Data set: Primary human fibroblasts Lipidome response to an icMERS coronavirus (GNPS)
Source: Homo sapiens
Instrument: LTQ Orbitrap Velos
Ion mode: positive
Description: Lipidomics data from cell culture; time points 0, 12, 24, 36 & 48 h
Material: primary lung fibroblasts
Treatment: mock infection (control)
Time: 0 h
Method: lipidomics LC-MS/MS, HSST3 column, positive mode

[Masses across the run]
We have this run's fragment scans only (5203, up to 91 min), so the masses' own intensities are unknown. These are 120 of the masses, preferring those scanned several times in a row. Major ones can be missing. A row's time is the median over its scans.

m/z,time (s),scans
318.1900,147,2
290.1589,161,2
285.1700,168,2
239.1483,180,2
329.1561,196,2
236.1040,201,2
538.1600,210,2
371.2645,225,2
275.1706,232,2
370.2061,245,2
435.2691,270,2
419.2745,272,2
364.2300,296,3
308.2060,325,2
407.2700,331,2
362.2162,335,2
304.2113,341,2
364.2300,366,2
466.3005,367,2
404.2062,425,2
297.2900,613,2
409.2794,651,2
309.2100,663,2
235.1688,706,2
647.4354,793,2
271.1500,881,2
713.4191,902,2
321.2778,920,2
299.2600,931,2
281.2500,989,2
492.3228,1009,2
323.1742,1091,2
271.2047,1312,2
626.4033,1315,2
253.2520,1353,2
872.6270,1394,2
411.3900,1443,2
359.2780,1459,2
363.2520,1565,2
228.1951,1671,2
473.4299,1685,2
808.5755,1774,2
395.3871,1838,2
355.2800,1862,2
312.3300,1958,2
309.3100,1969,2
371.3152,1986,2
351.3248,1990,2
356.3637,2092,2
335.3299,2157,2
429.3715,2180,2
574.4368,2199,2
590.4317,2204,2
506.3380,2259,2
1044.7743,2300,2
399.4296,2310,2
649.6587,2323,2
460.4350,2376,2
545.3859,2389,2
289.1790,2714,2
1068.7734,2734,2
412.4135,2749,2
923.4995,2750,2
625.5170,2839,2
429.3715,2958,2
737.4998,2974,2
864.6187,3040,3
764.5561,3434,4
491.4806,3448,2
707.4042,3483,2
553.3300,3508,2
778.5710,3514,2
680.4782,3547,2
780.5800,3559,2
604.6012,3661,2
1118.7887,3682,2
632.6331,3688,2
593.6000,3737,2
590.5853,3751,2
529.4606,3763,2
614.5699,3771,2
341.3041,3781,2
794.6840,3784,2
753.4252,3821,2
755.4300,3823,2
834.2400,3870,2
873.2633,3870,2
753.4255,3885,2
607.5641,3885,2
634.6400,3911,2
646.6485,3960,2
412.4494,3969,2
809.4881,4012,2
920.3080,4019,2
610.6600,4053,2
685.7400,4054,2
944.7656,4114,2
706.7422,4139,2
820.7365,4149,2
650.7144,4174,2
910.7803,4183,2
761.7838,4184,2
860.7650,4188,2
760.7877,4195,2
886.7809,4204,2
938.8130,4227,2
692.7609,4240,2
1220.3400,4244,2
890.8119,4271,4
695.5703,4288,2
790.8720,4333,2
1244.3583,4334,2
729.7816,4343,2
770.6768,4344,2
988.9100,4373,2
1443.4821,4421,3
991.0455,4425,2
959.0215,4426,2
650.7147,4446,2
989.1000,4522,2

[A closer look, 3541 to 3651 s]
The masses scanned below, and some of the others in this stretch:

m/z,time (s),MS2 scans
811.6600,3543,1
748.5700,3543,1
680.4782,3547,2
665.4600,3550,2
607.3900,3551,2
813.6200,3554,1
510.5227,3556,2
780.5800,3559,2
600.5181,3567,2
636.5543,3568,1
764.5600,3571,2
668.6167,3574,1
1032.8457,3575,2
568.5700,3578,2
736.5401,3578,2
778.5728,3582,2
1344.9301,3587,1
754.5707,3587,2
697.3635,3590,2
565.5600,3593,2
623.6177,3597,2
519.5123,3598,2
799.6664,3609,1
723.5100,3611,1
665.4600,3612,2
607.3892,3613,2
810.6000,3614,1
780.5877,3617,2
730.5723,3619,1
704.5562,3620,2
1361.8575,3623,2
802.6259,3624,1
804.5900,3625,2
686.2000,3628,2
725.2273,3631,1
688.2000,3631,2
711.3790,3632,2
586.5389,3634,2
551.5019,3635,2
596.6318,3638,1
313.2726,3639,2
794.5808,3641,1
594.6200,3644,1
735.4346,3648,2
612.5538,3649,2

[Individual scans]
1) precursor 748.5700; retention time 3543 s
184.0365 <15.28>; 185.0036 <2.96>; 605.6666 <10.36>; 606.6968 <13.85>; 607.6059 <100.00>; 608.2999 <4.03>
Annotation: Ranked ion formulas (unconfirmed): C44H78NO8+, score 0.20.

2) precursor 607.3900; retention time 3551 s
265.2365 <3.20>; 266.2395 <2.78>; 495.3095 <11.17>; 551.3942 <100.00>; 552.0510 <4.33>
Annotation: Best ion formula, uncertain: C38H56O4P+. This scan alone may not settle the call. Some main peaks are unassigned, so the spectrum may be mixed.

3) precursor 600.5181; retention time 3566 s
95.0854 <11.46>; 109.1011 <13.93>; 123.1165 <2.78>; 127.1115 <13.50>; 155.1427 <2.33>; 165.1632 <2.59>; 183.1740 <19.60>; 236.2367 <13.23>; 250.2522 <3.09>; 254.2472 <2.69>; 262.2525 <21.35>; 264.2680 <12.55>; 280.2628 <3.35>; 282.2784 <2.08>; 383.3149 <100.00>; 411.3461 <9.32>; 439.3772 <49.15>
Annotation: The ion is C35H70NO6+. Likely class: Glycerolipids.
Assigned peaks: 439.3772 C27H51O4+; 411.3461 C25H47O4+; 383.3149 C23H43O4+; 264.2680 C18H34N+; 262.2525 C18H32N+; 236.2367 C16H30N+; 183.1740 C12H23O+; 127.1115 C8H15O+; 109.1011 C8H13+; 95.0854 C7H11+

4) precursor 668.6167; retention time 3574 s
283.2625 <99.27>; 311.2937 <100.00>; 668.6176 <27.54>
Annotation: Best ion formula, uncertain: C41H82NO5+.
Assigned peaks: 668.6176 C41H82NO5+ (precursor); 311.2937 C20H39O2+; 283.2625 C18H35O2+

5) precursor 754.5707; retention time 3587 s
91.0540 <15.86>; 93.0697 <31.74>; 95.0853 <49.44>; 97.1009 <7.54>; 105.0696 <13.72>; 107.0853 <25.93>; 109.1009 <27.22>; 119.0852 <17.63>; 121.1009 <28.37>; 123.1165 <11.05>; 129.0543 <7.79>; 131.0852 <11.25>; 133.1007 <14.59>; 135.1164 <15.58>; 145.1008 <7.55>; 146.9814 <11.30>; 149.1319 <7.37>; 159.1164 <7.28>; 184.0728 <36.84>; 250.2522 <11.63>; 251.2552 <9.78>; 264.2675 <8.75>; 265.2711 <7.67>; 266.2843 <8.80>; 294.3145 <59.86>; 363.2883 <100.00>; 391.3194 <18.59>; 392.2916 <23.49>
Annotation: The ion is C43H81NO7P+. Likely class: Glycerophospholipids.
Assigned peaks: 392.2916 C20H43NO4P+; 391.3194 C25H43O3+; 363.2883 C23H39O3+; 294.3145 C20H40N+; 266.2843 C18H36N+; 264.2675 C18H34N+; 250.2522 C17H32N+; 184.0728 C5H15NO4P+; 159.1164 C12H15+; 149.1319 C11H17+; 145.1008 C11H13+; 135.1164 C10H15+; 133.1007 C10H13+; 131.0852 C10H11+; 129.0543 C6H9O3+; 123.1165 C9H15+; 121.1009 C9H13+; 119.0852 C9H11+; 109.1009 C8H13+; 107.0853 C8H11+; 105.0696 C8H9+; 97.1009 C7H13+; 95.0853 C7H11+; 93.0697 C7H9+; 91.0540 C7H7+

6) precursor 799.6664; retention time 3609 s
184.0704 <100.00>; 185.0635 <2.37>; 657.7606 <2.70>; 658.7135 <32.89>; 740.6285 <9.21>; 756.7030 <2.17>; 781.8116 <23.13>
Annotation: The ion is C46H92N2O6P+.

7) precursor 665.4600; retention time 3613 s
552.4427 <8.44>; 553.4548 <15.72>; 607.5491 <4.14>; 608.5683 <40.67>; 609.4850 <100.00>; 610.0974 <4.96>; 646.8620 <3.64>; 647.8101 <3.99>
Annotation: Best ion formula, uncertain: C42H64O4P+. What was isolated is the M+2 isotope of that ion.

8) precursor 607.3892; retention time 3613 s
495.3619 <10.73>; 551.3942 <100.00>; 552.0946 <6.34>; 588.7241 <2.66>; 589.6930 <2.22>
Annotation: Best ion formula, uncertain: C38H56O4P+. This scan alone may not settle the call. Some main peaks are unassigned, so the spectrum may be mixed.

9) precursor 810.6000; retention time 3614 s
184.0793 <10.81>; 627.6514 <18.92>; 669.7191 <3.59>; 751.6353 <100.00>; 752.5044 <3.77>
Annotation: Best ion formula, uncertain: C46H85NO8P+.

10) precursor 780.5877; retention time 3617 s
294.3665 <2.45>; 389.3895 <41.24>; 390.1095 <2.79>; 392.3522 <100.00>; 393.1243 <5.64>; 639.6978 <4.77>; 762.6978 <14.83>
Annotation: Best ion formula, uncertain: C45H83NO7P+.
Assigned peaks: 392.3522 C25H46NO2+

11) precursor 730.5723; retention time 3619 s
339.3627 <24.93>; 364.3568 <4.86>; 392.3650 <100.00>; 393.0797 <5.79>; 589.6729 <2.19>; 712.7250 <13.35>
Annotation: Best ion formula, uncertain: C41H81NO7P+. Likely class: Glycerophospholipids.
Assigned peaks: 364.3568 C24H46NO+; 339.3627 C23H47O+

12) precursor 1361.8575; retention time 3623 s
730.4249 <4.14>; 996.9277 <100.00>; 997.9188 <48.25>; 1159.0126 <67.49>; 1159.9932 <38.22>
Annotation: Tentatively CCCCCCCCCCCCCC=CC(O)C(COC1OC(CO)C(OC2OC(CO)C(OC3OC(CO)C(O)C(O)C3NC(C)=O)C(OC3OC(CO)C(O)C(O)C3O)C2O)C(O)C1O)NC(=O)CCCCCCCCCCCCCCCCCCCCCCC or a related isomer (C68H126N2O23, [M+Na]+). This scan alone may not settle the call.

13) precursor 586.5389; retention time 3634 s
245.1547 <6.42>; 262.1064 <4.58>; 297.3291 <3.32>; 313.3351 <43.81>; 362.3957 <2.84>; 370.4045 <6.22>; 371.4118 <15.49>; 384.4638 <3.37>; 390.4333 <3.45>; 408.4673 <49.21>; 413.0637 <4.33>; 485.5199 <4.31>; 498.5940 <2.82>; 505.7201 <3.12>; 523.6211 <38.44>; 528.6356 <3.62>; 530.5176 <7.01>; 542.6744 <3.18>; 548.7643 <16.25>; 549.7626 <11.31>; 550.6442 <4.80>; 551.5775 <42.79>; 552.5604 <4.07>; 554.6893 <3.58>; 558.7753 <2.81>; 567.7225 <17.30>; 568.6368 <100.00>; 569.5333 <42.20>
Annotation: Best ion formula, uncertain: C35H72NO5+.

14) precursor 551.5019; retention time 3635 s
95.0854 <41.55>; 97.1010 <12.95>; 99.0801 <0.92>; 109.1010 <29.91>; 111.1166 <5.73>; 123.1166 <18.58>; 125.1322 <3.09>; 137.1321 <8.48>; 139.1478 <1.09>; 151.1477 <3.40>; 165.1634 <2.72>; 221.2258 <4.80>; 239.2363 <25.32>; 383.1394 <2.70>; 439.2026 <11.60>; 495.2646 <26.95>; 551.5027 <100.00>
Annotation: The ion is C35H67O4+. Likely class: Glycerolipids.
Assigned peaks: 551.5027 C35H67O4+ (precursor); 239.2363 C16H31O+; 221.2258 C16H29+; 165.1634 C12H21+; 151.1477 C11H19+; 137.1321 C10H17+; 125.1322 C9H17+; 123.1166 C9H15+; 111.1166 C8H15+; 109.1010 C8H13+; 97.1010 C7H13+; 95.0854 C7H11+

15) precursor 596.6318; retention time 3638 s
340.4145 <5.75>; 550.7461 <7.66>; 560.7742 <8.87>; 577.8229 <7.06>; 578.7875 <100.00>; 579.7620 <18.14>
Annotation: Best ion formula, uncertain: C39H82NO2+.

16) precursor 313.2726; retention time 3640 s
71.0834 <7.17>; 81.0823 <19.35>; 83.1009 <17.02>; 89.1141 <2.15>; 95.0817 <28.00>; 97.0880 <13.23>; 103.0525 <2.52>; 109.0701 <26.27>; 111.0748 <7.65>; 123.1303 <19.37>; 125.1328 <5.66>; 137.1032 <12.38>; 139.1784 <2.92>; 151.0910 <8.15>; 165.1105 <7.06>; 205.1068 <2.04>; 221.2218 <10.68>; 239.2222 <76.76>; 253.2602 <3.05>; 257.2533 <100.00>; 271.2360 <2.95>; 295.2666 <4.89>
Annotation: Best ion formula, uncertain: C19H37O3+. This scan alone may not settle the call. Some main peaks are unassigned, so the spectrum may be mixed.

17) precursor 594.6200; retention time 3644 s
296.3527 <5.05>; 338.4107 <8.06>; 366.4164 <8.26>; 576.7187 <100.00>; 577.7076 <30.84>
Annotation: Likely inorganic or metal-containing ion.

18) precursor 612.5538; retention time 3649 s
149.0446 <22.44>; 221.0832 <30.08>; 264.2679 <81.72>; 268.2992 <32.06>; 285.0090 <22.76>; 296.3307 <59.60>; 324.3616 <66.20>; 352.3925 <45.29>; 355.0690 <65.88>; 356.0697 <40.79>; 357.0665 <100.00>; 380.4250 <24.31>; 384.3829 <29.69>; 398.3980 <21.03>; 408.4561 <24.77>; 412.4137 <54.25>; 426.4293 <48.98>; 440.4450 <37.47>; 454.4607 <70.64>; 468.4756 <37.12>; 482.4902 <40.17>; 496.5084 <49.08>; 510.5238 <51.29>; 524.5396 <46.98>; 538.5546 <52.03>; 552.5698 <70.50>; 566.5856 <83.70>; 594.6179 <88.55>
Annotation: Losses from the precursor: C2H2O3 to 538.5546.

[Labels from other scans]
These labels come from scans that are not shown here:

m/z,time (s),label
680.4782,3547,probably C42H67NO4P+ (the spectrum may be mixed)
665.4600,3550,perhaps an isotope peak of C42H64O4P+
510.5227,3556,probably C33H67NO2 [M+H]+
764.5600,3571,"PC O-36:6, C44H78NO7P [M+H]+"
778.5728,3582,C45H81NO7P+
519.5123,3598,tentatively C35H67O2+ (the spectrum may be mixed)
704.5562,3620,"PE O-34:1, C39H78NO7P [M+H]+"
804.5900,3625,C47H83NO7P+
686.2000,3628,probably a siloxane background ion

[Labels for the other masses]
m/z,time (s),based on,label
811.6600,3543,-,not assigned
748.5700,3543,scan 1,not assigned
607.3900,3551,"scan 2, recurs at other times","tentatively C38H56O4P+ (the spectrum may be mixed) (perhaps background, or a peak's tail)"
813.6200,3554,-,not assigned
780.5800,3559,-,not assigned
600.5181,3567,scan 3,C35H70NO6+
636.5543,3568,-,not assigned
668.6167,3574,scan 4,tentatively C41H82NO5+
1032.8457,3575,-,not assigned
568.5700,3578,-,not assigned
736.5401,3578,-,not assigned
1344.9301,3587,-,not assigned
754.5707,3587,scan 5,C43H81NO7P+
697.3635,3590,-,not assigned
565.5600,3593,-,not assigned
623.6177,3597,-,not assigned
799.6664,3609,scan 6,probably C46H92N2O6P+
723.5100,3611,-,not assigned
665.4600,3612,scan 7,perhaps an isotope peak of C42H64O4P+
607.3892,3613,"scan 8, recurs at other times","tentatively C38H56O4P+ (the spectrum may be mixed) (perhaps background, or a peak's tail)"
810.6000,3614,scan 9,tentatively C46H85NO8P+
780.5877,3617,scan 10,tentatively C45H83NO7P+
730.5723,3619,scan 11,tentatively C41H81NO7P+
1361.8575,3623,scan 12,"tentatively CCCCCCCCCCCCCC=CC(O)C(COC1OC(CO)C(OC2OC(CO)C(OC3OC(CO)C(O)C(O)C3NC(C)=O)C(OC3OC(CO)C(O)C(O)C3O)C2O)C(O)C1O)NC(=O)CCCCCCCCCCCCCCCCCCCCCCC or an isomer, C68H126N2O23 [M+Na]+"
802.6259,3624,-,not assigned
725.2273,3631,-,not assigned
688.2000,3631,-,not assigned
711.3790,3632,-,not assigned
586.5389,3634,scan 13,tentatively C35H72NO5+
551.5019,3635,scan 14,C35H67O4+
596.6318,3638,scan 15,tentatively C39H82NO2+
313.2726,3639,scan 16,tentatively C19H37O3+ (the spectrum may be mixed)
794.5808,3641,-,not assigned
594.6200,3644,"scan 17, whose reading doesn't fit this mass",not assigned
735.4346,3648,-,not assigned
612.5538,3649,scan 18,not assigned